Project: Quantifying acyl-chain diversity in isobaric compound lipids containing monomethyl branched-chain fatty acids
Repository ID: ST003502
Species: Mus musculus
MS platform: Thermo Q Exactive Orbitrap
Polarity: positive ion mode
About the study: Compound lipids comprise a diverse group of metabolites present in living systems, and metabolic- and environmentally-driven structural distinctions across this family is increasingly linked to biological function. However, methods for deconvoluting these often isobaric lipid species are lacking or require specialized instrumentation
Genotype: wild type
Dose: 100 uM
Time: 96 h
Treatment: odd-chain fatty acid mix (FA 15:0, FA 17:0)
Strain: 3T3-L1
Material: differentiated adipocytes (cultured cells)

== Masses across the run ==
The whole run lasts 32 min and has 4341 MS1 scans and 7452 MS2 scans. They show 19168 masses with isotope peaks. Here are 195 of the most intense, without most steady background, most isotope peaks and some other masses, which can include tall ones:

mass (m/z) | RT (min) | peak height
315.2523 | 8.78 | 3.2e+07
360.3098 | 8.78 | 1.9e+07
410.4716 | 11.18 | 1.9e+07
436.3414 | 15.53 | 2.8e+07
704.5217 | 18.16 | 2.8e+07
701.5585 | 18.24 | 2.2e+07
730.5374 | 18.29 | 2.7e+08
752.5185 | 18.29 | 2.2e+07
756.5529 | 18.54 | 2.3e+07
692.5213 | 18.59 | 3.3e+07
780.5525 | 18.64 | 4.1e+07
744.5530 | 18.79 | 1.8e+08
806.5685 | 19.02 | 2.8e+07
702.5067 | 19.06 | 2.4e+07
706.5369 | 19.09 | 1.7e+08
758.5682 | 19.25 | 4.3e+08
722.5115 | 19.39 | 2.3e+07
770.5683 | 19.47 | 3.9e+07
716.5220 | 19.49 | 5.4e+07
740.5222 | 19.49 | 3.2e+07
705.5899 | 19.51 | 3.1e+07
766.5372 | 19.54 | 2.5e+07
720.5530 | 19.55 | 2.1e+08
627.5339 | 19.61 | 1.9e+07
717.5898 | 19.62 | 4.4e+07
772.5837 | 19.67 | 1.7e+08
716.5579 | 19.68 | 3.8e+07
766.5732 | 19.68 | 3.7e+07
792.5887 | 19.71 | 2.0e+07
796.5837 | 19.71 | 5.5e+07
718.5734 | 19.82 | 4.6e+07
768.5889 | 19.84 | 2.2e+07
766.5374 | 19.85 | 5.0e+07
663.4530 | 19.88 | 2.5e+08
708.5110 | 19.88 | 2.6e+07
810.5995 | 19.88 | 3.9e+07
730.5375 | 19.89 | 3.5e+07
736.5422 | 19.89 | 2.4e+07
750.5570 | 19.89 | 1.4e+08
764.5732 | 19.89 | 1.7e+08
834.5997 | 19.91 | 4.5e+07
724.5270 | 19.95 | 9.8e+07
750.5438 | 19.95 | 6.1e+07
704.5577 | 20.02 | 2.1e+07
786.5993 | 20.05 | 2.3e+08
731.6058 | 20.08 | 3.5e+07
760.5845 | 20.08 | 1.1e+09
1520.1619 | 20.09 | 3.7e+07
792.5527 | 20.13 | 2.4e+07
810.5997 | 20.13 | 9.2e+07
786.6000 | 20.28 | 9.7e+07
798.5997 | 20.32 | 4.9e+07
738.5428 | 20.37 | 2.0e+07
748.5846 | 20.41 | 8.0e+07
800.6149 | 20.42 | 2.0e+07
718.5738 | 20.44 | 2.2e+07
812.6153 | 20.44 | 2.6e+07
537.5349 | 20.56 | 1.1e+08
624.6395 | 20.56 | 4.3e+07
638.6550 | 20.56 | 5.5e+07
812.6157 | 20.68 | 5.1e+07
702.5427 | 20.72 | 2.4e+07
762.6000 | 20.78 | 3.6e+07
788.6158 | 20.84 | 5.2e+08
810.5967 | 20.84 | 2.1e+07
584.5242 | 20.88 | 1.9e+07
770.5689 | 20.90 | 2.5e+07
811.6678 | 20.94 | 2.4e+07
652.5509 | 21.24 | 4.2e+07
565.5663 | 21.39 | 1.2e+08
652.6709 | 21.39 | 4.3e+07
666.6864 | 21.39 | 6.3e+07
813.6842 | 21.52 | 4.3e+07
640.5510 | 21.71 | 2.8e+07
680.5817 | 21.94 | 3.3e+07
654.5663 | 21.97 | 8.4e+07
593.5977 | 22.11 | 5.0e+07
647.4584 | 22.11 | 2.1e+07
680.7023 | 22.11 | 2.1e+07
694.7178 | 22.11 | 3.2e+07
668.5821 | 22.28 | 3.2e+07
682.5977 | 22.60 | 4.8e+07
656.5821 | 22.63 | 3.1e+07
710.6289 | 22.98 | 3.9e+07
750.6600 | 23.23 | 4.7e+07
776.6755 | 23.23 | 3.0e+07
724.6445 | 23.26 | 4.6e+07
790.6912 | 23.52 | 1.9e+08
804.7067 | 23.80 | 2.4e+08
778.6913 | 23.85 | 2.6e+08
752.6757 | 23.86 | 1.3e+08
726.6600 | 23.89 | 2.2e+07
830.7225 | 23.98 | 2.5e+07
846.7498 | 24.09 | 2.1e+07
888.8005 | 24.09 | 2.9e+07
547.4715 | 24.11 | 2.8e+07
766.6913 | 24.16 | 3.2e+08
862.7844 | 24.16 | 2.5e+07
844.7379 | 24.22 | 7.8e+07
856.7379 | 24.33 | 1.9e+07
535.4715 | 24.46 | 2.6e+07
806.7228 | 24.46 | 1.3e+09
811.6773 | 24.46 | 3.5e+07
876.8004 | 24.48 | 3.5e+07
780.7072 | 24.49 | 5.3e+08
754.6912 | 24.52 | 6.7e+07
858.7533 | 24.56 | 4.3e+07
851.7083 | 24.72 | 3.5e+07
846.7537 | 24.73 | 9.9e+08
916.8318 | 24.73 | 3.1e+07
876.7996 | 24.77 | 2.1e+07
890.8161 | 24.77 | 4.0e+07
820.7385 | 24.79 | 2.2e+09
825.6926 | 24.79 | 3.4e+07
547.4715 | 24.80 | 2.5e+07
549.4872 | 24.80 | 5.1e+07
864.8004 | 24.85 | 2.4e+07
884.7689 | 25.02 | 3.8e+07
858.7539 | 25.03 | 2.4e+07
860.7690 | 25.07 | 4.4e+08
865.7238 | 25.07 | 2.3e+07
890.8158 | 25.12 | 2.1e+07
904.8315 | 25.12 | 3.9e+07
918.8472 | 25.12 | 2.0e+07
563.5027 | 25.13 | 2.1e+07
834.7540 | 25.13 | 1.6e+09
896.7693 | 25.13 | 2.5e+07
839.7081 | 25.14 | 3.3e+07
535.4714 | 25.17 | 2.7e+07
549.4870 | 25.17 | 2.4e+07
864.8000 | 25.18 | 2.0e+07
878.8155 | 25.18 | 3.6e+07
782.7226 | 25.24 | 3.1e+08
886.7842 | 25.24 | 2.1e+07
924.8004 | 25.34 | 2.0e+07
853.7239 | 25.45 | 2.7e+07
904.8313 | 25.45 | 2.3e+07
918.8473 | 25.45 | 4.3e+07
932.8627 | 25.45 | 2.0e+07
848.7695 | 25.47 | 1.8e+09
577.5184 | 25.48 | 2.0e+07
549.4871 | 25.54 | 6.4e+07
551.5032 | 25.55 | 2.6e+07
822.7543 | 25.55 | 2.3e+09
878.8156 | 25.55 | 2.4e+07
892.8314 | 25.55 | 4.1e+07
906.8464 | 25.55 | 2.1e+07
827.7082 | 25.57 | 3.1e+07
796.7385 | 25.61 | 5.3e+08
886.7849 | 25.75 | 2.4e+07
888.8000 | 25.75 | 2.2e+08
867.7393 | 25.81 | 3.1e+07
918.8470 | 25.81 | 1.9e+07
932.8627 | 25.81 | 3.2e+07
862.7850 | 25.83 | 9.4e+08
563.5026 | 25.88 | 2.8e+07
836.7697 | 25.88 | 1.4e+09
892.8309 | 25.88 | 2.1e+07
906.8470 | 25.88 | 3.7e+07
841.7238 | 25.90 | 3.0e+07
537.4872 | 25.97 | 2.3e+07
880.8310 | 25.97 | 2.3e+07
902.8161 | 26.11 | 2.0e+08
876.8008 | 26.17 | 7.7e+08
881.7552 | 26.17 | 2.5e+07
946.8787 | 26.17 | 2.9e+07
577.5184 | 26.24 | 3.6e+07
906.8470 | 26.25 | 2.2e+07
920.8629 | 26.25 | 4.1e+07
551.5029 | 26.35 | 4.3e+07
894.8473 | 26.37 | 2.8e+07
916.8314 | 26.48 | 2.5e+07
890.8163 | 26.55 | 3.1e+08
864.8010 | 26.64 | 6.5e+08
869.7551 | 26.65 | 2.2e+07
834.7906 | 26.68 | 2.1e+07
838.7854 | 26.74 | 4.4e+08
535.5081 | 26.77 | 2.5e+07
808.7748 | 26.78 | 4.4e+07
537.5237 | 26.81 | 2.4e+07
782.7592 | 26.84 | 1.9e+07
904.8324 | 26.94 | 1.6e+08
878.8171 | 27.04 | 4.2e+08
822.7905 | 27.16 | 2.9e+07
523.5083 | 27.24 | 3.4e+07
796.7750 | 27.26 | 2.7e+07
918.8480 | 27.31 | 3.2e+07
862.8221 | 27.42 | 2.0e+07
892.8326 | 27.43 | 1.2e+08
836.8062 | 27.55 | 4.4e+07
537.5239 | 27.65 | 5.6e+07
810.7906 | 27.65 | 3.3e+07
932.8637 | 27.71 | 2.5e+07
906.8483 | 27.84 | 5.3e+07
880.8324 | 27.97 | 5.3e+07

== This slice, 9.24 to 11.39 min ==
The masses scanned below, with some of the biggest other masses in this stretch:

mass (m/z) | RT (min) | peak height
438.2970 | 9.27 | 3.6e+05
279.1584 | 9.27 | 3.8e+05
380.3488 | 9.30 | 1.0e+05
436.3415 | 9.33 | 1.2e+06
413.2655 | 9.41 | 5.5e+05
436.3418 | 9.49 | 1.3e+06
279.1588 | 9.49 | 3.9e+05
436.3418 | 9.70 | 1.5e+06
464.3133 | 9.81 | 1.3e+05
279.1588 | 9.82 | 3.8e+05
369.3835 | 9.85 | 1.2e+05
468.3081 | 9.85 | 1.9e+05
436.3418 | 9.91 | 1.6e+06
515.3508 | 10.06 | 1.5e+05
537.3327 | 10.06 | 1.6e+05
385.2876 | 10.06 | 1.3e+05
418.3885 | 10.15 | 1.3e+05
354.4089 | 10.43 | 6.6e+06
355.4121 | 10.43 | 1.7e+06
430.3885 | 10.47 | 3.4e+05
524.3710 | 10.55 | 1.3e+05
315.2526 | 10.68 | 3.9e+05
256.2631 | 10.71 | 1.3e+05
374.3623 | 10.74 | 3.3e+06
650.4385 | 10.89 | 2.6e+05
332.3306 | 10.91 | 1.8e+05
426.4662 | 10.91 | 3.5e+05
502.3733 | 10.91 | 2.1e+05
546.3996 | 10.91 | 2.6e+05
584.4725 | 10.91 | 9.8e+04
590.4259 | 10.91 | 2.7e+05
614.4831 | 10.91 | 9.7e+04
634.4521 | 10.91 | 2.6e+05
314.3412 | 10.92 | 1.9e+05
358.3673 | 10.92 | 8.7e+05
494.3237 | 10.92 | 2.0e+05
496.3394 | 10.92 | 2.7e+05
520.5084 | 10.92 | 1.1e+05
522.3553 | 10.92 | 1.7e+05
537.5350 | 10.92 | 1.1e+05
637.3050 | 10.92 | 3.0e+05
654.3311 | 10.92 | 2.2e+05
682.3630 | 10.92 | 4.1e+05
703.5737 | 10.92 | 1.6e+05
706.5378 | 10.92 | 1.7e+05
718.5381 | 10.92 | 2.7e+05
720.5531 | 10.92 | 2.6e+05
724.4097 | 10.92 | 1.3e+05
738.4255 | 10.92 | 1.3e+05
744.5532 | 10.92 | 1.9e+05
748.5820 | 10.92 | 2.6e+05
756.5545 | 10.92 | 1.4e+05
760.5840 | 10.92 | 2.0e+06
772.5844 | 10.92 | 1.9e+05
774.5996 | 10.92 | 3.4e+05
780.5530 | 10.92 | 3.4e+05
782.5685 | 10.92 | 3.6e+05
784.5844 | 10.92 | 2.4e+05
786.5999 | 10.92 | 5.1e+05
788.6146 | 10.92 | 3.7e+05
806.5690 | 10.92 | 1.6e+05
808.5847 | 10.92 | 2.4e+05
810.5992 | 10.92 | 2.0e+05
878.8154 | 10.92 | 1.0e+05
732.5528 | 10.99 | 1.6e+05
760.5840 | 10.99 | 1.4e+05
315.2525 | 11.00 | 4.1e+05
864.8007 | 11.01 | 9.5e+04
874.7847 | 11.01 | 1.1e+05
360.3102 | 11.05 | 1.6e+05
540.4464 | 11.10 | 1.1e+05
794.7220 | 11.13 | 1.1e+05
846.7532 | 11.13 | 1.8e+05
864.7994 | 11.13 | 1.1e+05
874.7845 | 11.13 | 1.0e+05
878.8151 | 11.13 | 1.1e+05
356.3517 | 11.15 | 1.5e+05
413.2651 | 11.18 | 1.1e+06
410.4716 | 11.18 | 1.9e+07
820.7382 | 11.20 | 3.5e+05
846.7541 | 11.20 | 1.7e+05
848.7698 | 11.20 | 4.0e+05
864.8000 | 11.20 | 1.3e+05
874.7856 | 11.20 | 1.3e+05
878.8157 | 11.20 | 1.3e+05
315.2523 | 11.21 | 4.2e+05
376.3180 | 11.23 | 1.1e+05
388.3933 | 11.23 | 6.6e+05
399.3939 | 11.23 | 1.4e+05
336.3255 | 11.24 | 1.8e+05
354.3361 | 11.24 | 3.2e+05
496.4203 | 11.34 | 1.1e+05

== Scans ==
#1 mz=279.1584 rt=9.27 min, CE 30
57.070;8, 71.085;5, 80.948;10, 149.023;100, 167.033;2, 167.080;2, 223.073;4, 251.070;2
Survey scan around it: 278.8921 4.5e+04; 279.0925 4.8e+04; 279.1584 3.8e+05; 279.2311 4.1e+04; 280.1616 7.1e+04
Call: Tentatively MEHP, CCCCC(CC)COC(=O)c1ccccc1C(=O)O (C16H22O4, [M+H]+).
Candidates for C16H22O4 [M+H]+, with the chance of each: 0.65 MEHP, CCCCC(CC)COC(=O)c1ccccc1C(=O)O; 0.04 Octyl hydrogen phthalate, CCCCCCCCOC(=O)c1ccccc1C(=O)O; 0.31 not listed

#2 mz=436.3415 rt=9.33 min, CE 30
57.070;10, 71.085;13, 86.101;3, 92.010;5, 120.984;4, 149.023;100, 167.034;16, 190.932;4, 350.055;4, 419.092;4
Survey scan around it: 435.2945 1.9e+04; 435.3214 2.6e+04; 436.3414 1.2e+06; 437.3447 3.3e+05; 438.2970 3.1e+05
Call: Fragments: 167.034 C8H7O4+, 149.023 C8H5O3+, 71.085 C5H11+, 57.070 C4H9+. C26H46NO4+; most likely C26H42O4 as [M+NH4]+. No structure assigned. Class: Benzene and substituted derivatives.
Candidates for C26H42O4 [M+NH4]+, with the chance of each: 0.11 Dinonyl phthalate, CCCCCCCCCOC(=O)c1ccccc1C(=O)OCCCCCCCCC; 0.05 Octyl decyl phthalate, CCCCCCCCCCOC(=O)c1ccccc1C(=O)OCCCCCCCC; 0.04 1-O-heptyl 2-O-undecyl benzene-1,2-dicarboxylate, CCCCCCCCCCCOC(=O)c1ccccc1C(=O)OCCCCCCC; 0.03 bis(2-ethylheptyl) benzene-1,2-dicarboxylate, CCCCCC(CC)COC(=O)c1ccccc1C(=O)OCC(CC)CCCCC; 0.77 not listed

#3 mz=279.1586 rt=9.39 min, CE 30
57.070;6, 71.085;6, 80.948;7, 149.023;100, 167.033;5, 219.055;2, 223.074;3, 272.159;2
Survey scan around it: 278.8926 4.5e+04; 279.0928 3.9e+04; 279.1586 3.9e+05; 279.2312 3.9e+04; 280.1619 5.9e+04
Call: C16H23O4+; most likely C16H22O4 as [M+H]+. No structure assigned. Class: Benzene and substituted derivatives.

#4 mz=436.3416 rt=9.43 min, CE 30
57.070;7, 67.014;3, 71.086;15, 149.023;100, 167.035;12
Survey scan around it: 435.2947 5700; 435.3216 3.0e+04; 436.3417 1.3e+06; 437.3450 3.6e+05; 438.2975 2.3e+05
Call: Fragments: 149.023 C8H5O3+, 71.086 C5H11+, 57.070 C4H9+. C26H46NO4+; most likely C26H42O4 as [M+NH4]+. No structure assigned. Class: Benzene and substituted derivatives.
Candidates for C26H42O4 [M+NH4]+, with the chance of each: 0.11 Dinonyl phthalate, CCCCCCCCCOC(=O)c1ccccc1C(=O)OCCCCCCCCC; 0.05 Octyl decyl phthalate, CCCCCCCCCCOC(=O)c1ccccc1C(=O)OCCCCCCCC; 0.04 1-O-heptyl 2-O-undecyl benzene-1,2-dicarboxylate, CCCCCCCCCCCOC(=O)c1ccccc1C(=O)OCCCCCCC; 0.03 bis(2-ethylheptyl) benzene-1,2-dicarboxylate, CCCCCC(CC)COC(=O)c1ccccc1C(=O)OCC(CC)CCCCC; 0.77 not listed

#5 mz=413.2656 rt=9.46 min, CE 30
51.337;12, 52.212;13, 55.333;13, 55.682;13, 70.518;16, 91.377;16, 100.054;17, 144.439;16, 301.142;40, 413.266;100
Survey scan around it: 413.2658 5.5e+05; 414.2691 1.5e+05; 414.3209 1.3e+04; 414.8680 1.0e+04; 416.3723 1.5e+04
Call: Ion formula C24H38NaO4+; adduct and structure open. A better scan would help confirm this.

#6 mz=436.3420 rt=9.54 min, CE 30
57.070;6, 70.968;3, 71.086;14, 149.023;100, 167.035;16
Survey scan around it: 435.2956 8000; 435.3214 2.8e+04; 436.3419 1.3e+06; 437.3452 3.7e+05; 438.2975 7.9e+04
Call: Peaks explained: 149.023 C8H5O3+, 71.086 C5H11+. C26H46NO4+; most likely C26H42O4 as [M+NH4]+. No structure assigned. Class: Benzene and substituted derivatives.
Candidates for C26H42O4 [M+NH4]+, with the chance of each: 0.11 Dinonyl phthalate, CCCCCCCCCOC(=O)c1ccccc1C(=O)OCCCCCCCCC; 0.05 Octyl decyl phthalate, CCCCCCCCCCOC(=O)c1ccccc1C(=O)OCCCCCCCC; 0.04 1-O-heptyl 2-O-undecyl benzene-1,2-dicarboxylate, CCCCCCCCCCCOC(=O)c1ccccc1C(=O)OCCCCCCC; 0.03 bis(2-ethylheptyl) benzene-1,2-dicarboxylate, CCCCCC(CC)COC(=O)c1ccccc1C(=O)OCC(CC)CCCCC; 0.77 not listed

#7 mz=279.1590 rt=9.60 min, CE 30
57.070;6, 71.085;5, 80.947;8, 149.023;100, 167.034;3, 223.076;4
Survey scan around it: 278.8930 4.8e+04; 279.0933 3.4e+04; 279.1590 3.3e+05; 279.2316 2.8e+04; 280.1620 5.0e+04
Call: Tentatively MEHP, CCCCC(CC)COC(=O)c1ccccc1C(=O)O (C16H22O4, [M+H]+). Class: Benzene and substituted derivatives.
Candidates for C16H22O4 [M+H]+, with the chance of each: 0.65 MEHP, CCCCC(CC)COC(=O)c1ccccc1C(=O)O; 0.04 Octyl hydrogen phthalate, CCCCCCCCOC(=O)c1ccccc1C(=O)O; 0.31 not listed

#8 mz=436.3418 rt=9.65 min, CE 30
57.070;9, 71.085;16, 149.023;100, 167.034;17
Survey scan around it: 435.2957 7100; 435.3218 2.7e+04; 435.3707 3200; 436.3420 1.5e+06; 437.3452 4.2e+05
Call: Assigned ions: 167.034 C8H7O4+, 149.023 C8H5O3+, 71.085 C5H11+, 57.070 C4H9+. C26H46NO4+; most likely C26H42O4 as [M+NH4]+. No structure assigned. Class: Benzene and substituted derivatives.
Candidates for C26H42O4 [M+NH4]+, with the chance of each: 0.11 Dinonyl phthalate, CCCCCCCCCOC(=O)c1ccccc1C(=O)OCCCCCCCCC; 0.05 Octyl decyl phthalate, CCCCCCCCCCOC(=O)c1ccccc1C(=O)OCCCCCCCC; 0.04 1-O-heptyl 2-O-undecyl benzene-1,2-dicarboxylate, CCCCCCCCCCCOC(=O)c1ccccc1C(=O)OCCCCCCC; 0.03 bis(2-ethylheptyl) benzene-1,2-dicarboxylate, CCCCCC(CC)COC(=O)c1ccccc1C(=O)OCC(CC)CCCCC; 0.77 not listed

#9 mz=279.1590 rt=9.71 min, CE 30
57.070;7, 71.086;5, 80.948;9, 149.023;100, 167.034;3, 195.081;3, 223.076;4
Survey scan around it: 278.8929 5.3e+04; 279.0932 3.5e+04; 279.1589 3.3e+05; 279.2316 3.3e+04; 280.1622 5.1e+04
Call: Peaks explained: 149.023 C8H5O3+, 71.086 C5H11+, 57.070 C4H9+. C16H23O4+; most likely C16H22O4 as [M+H]+. No structure assigned. Class: Benzene and substituted derivatives.

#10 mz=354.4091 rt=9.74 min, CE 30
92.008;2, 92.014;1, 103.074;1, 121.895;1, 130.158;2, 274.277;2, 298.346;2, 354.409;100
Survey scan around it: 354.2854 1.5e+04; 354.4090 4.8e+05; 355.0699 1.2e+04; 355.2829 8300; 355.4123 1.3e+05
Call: Losses from the precursor: C4H8 to 298.346. Assigned product ions: 298.346 C20H44N+, 130.158 C8H20N+. Ion formula C24H52N+; adduct and structure open.

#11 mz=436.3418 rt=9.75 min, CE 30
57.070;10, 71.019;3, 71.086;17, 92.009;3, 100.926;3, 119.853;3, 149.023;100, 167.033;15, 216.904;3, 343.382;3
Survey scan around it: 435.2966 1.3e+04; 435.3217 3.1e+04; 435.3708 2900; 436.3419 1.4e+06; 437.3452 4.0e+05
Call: Assigned ions: 167.033 C8H7O4+, 149.023 C8H5O3+, 71.086 C5H11+, 57.070 C4H9+. C26H46NO4+; most likely C26H42O4 as [M+NH4]+. No structure assigned. Class: Benzene and substituted derivatives.
Candidates for C26H42O4 [M+NH4]+, with the chance of each: 0.11 Dinonyl phthalate, CCCCCCCCCOC(=O)c1ccccc1C(=O)OCCCCCCCCC; 0.05 Octyl decyl phthalate, CCCCCCCCCCOC(=O)c1ccccc1C(=O)OCCCCCCCC; 0.04 1-O-heptyl 2-O-undecyl benzene-1,2-dicarboxylate, CCCCCCCCCCCOC(=O)c1ccccc1C(=O)OCCCCCCC; 0.03 bis(2-ethylheptyl) benzene-1,2-dicarboxylate, CCCCCC(CC)COC(=O)c1ccccc1C(=O)OCC(CC)CCCCC; 0.77 not listed

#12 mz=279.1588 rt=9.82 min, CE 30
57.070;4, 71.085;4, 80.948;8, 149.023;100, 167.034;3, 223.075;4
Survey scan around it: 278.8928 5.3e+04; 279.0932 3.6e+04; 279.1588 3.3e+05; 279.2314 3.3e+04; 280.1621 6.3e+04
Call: C16H23O4+; most likely C16H22O4 as [M+H]+. No structure assigned. Class: Benzene and substituted derivatives.

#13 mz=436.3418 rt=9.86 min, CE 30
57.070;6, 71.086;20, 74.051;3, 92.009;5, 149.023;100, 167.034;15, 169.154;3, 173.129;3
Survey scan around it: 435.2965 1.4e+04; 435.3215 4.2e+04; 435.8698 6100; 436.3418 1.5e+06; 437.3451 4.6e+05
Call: Assigned product ions: 167.034 C8H7O4+, 149.023 C8H5O3+, 71.086 C5H11+, 57.070 C4H9+. C26H46NO4+; most likely C26H42O4 as [M+NH4]+. No structure assigned. Class: Benzene and substituted derivatives.
Candidates for C26H42O4 [M+NH4]+, with the chance of each: 0.11 Dinonyl phthalate, CCCCCCCCCOC(=O)c1ccccc1C(=O)OCCCCCCCCC; 0.05 Octyl decyl phthalate, CCCCCCCCCCOC(=O)c1ccccc1C(=O)OCCCCCCCC; 0.04 1-O-heptyl 2-O-undecyl benzene-1,2-dicarboxylate, CCCCCCCCCCCOC(=O)c1ccccc1C(=O)OCCCCCCC; 0.03 bis(2-ethylheptyl) benzene-1,2-dicarboxylate, CCCCCC(CC)COC(=O)c1ccccc1C(=O)OCC(CC)CCCCC; 0.77 not listed

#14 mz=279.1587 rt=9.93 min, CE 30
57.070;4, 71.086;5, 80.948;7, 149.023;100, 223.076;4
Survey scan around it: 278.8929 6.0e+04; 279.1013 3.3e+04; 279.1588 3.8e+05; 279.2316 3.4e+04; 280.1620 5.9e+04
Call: Tentatively MEHP, CCCCC(CC)COC(=O)c1ccccc1C(=O)O (C16H22O4, [M+H]+). Class: Benzene and substituted derivatives.
Candidates for C16H22O4 [M+H]+, with the chance of each: 0.65 MEHP, CCCCC(CC)COC(=O)c1ccccc1C(=O)O; 0.04 Octyl hydrogen phthalate, CCCCCCCCOC(=O)c1ccccc1C(=O)O; 0.31 not listed

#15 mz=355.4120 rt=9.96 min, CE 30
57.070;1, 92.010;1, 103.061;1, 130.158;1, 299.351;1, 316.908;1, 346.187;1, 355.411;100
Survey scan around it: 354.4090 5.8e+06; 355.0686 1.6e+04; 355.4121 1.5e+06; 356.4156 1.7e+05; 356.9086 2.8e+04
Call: Ion formula C24H52N+; adduct and structure open. What was isolated is the M+1 isotope of that ion.

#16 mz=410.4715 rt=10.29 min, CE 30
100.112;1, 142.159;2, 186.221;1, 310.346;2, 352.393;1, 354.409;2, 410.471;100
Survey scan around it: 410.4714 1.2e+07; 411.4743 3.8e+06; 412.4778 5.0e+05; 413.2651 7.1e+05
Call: Peaks explained: 354.409 C24H52N+, 310.346 C21H44N+, 186.221 C12H28N+, 142.159 C9H20N+. Ion formula C28H60N+; adduct and structure open. Class: Organonitrogen compounds.

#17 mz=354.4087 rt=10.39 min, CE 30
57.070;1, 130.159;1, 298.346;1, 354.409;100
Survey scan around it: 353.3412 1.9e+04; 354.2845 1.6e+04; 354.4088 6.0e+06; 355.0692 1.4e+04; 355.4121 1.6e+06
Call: Fragment formulas: 298.346 C20H44N+, 130.159 C8H20N+, 57.070 C4H9+. Ion formula C24H52N+; adduct and structure open.

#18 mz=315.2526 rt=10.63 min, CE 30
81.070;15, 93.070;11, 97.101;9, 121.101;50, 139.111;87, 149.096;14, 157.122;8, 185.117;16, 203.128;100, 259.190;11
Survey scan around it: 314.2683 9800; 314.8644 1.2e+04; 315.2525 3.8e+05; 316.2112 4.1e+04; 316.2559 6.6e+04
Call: Assigned product ions: 203.128 C10H19O4+, 185.117 C10H17O3+, 139.111 C9H15O+, 121.101 C9H13+. [M+H]+, C18H34O4, CCCCOC(=O)CCCCCCCCC(=O)OCCCC, Dibutyl sebacate [level 2]

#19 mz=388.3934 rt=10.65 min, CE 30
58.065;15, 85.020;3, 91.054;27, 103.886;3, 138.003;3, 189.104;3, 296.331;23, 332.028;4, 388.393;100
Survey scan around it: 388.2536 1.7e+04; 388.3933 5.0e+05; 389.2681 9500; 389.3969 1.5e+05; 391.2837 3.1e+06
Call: N-Benzyldimethylstearyl ammonium, CCCCCCCCCCCCCCCCCC[N+](C)(C)Cc1ccccc1 or a close isomer (C27H50N, [M]+).

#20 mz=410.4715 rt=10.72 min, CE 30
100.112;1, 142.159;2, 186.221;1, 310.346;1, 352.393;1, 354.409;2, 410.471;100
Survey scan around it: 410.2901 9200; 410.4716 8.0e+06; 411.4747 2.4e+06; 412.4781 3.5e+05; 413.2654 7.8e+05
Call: Ion formula C28H60N+; adduct and structure open.

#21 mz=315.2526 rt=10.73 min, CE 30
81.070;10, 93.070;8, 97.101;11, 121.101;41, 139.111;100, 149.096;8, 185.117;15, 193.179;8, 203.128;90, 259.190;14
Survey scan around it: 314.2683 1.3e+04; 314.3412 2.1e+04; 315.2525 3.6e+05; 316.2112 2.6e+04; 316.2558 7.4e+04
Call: Neutral formula C18H34O4 ([M+H]+); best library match Dibutyl sebacate, SMILES CCCCOC(=O)CCCCCCCCC(=O)OCCCC. No standard was run, so an isomer is possible.

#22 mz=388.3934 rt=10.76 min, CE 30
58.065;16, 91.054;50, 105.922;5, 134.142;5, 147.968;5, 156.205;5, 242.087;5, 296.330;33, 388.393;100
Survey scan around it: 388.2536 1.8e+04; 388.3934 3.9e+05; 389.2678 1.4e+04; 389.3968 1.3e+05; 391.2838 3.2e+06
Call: N-Benzyldimethylstearyl ammonium, CCCCCCCCCCCCCCCCCC[N+](C)(C)Cc1ccccc1 or a close isomer (C27H50N, [M]+). Class: Benzene and substituted derivatives.

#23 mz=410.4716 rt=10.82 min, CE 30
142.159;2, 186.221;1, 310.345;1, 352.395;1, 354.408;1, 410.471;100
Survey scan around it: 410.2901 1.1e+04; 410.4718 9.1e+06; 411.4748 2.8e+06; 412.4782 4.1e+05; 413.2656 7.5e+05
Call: Fragments: 354.408 C24H52N+, 310.345 C21H44N+, 142.159 C9H20N+. Ion formula C28H60N+; adduct and structure open. Class: Organonitrogen compounds.

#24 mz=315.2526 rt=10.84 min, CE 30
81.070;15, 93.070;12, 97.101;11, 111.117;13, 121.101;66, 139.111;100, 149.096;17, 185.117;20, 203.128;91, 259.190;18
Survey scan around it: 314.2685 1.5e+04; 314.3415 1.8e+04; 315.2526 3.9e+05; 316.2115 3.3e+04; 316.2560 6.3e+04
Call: Assigned product ions: 203.128 C10H19O4+, 185.117 C10H17O3+, 139.111 C9H15O+, 121.101 C9H13+. [M+H]+, C18H34O4, CCCCOC(=O)CCCCCCCCC(=O)OCCCC, Dibutyl sebacate [level 2]

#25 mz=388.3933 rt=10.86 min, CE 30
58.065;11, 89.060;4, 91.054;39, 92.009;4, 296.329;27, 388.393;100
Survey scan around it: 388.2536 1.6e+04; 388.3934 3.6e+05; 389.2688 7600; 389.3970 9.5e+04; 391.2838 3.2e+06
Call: N-Benzyldimethylstearyl ammonium, CCCCCCCCCCCCCCCCCC[N+](C)(C)Cc1ccccc1 or a close isomer (C27H50N, [M]+). Class: Benzene and substituted derivatives.

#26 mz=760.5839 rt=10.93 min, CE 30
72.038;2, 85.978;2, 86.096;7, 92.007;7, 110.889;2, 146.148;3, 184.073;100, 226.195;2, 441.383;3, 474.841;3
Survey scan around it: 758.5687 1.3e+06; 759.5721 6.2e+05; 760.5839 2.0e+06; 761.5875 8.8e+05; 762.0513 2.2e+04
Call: Fragments: 184.073 C5H15NO4P+, 86.096 C5H12N+. Lipid: PC 34:1 (C42H82NO8P, [M+H]+).

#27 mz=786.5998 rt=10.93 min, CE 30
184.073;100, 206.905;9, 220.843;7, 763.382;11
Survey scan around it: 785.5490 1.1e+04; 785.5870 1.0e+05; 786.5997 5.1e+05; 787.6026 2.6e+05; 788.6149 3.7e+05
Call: Ion formula C44H85NO8P+; adduct and structure open. Class: Glycerophospholipids.

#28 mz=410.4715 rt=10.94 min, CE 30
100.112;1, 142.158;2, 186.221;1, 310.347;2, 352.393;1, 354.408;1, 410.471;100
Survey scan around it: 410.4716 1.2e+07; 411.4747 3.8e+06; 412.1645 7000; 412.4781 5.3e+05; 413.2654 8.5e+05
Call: Ion formula C28H60N+; adduct and structure open. Class: Organonitrogen compounds.

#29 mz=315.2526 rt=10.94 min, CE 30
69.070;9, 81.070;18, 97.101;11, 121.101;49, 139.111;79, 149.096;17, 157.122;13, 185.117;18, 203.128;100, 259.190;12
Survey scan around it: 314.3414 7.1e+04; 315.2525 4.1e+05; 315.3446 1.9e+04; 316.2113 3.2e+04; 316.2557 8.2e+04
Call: Putatively Dibutyl sebacate (C18H34O4, [M+H]+): CCCCOC(=O)CCCCCCCCC(=O)OCCCC No standard was run, so an isomer is possible.

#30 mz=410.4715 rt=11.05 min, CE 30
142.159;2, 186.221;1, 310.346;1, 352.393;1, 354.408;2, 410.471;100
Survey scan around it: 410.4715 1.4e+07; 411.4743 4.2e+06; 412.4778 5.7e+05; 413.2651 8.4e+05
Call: Ion formula C28H60N+; adduct and structure open.

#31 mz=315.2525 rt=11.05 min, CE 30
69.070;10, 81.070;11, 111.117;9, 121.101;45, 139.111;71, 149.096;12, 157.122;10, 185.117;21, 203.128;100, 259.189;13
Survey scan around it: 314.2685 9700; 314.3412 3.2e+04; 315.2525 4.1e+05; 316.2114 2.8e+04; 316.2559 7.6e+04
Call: [M+H]+, C18H34O4, C(C)CCOC(=O)CCCCCCCCC(=O)OCCCC, Dibutyl sebacate [level 2]

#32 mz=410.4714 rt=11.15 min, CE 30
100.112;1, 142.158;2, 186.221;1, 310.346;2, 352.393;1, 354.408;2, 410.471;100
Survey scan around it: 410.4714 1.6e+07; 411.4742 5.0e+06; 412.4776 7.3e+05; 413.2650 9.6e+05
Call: Peaks explained: 354.408 C24H52N+, 142.158 C9H20N+. Ion formula C28H60N+; adduct and structure open.

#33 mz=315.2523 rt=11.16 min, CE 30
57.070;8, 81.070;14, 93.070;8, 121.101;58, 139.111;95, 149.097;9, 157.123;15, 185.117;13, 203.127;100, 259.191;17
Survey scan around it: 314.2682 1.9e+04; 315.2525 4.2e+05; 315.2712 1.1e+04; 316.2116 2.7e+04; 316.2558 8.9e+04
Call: Peaks explained: 259.191 C14H27O4+, 203.127 C10H19O4+, 157.123 C9H17O2+, 139.111 C9H15O+, 121.101 C9H13+, 81.070 C6H9+. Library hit: Dibutyl sebacate; C18H34O4; [M+H]+; CCCCOC(=O)CCCCCCCCC(=O)OCCCC. Regioisomers cannot be ruled out by MS2. (Lipids and lipid-like molecules / Fatty Acyls)

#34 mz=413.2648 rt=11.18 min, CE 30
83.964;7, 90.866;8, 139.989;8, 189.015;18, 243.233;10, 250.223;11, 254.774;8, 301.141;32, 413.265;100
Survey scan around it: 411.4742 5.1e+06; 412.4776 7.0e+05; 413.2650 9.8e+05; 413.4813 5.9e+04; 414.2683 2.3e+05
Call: Ion formula C24H38NaO4+; adduct and structure open. A better scan would help confirm this.

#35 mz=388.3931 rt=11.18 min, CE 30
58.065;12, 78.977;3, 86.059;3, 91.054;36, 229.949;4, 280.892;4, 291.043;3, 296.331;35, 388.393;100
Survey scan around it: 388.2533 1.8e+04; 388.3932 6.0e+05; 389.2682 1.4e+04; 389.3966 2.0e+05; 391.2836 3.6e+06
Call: Assigned ions: 296.331 C20H42N+, 91.054 C7H7+, 58.065 C3H8N+. N-Benzyldimethylstearyl ammonium, CCCCCCCCCCCCCCCCCC[N+](C)(C)Cc1ccccc1 or a close isomer (C27H50N, [M]+). Class: Benzene and substituted derivatives.

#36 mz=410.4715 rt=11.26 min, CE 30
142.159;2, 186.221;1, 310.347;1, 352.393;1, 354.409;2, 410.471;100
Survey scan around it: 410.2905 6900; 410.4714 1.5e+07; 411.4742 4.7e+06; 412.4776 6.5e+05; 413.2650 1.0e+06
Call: Fragment formulas: 354.409 C24H52N+, 142.159 C9H20N+. Ion formula C28H60N+; adduct and structure open. Class: Organonitrogen compounds.

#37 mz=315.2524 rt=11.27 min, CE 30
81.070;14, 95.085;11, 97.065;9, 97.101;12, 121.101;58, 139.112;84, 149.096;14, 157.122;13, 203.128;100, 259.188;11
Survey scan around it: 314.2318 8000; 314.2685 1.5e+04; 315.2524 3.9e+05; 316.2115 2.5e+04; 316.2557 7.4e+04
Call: Assigned product ions: 203.128 C10H19O4+, 139.112 C9H15O+, 121.101 C9H13+. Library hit: Dibutyl sebacate; C18H34O4; [M+H]+; CCCCOC(=O)CCCCCCCCC(=O)OCCCC.

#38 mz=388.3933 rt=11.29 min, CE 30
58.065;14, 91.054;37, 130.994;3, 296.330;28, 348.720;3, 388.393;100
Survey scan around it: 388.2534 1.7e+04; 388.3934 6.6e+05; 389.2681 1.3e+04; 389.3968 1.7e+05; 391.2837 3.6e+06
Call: Fragment formulas: 296.330 C20H42N+, 91.054 C7H7+. Ion formula C27H50N+; adduct and structure open.

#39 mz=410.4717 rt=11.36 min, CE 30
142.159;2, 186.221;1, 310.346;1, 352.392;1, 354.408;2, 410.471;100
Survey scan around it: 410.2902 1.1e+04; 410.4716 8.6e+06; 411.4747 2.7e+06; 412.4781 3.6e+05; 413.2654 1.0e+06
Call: Peaks explained: 354.408 C24H52N+, 142.159 C9H20N+. Ion formula C28H60N+; adduct and structure open. Class: Organonitrogen compounds.

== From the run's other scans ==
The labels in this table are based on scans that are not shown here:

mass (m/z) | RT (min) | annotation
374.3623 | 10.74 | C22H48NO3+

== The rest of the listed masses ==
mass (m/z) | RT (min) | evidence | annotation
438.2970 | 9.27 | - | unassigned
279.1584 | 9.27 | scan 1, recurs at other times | tentatively MEHP, C16H22O4 [M+H]+, usually a lab contaminant (perhaps background, or a peak's tail)
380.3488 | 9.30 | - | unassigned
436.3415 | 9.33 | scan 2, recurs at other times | probably C26H42O4 [M+NH4]+ (perhaps background, or a peak's tail)
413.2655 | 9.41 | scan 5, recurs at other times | probably C24H38NaO4+ (perhaps background, or a peak's tail)
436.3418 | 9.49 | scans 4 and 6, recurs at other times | probably C26H42O4 [M+NH4]+ (perhaps background, or a peak's tail)
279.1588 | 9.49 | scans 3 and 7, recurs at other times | tentatively MEHP, C16H22O4 [M+H]+, usually a lab contaminant (perhaps background, or a peak's tail)
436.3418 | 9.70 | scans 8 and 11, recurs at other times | probably C26H42O4 [M+NH4]+ (perhaps background, or a peak's tail)
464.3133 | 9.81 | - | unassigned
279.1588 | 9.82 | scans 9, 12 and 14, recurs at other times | tentatively MEHP, C16H22O4 [M+H]+, usually a lab contaminant (perhaps background, or a peak's tail)
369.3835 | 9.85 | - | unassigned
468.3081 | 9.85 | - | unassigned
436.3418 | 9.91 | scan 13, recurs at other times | probably C26H42O4 [M+NH4]+ (perhaps background, or a peak's tail)
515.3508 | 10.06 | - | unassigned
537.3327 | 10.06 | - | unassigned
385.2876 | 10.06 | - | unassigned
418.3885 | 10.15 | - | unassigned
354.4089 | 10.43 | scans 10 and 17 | probably C24H52N+
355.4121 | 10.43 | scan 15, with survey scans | probably an isotope peak of 354.4089
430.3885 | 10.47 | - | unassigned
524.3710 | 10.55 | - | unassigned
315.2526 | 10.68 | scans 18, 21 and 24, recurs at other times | putatively Dibutyl sebacate, C18H34O4 [M+H]+, usually a lab contaminant (perhaps background, or a peak's tail)
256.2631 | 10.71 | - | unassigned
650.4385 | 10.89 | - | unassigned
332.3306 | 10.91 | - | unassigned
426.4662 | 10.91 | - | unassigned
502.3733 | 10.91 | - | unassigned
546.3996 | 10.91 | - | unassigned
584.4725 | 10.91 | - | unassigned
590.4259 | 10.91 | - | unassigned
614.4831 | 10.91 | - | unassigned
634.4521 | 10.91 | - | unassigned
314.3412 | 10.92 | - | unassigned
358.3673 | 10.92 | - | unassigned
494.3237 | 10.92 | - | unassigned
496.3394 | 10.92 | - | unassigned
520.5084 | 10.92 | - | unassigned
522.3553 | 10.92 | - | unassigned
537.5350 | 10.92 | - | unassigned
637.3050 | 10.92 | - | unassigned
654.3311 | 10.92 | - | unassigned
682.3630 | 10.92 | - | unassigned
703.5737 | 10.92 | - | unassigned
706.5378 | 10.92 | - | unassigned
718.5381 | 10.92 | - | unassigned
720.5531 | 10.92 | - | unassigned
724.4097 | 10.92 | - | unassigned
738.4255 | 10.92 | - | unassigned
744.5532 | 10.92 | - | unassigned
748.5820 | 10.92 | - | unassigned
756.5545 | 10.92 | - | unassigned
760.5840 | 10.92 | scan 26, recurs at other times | PC 34:1, C42H82NO8P [M+H]+ (perhaps background, or a peak's tail)
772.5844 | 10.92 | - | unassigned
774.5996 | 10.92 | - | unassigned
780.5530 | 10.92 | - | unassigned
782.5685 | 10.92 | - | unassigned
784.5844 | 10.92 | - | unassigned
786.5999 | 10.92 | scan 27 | C44H85NO8P+
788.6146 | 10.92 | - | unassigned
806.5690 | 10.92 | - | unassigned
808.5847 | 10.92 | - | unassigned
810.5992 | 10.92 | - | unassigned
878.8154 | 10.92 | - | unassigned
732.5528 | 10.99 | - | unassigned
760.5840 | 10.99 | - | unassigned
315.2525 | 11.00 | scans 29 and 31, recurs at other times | putatively Dibutyl sebacate, C18H34O4 [M+H]+, usually a lab contaminant (perhaps background, or a peak's tail)
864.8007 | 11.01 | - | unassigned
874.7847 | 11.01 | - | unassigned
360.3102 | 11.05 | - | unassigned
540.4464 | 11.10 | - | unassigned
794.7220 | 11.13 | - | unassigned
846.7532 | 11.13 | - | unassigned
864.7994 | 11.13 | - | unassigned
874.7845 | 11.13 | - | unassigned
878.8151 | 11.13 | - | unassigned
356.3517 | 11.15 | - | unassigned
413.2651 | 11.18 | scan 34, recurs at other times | probably C24H38NaO4+ (perhaps background, or a peak's tail)
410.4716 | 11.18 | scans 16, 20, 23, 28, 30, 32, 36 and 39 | C28H60N+
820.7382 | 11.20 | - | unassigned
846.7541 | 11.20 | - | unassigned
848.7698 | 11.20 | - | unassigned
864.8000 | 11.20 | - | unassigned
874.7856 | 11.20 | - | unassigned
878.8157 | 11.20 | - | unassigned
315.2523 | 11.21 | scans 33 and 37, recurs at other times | putatively Dibutyl sebacate, C18H34O4 [M+H]+, usually a lab contaminant (perhaps background, or a peak's tail)
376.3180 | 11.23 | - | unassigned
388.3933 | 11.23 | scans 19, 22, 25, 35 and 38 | N-Benzyldimethylstearyl ammonium or an isomer, C27H50N [M]+, usually a lab contaminant
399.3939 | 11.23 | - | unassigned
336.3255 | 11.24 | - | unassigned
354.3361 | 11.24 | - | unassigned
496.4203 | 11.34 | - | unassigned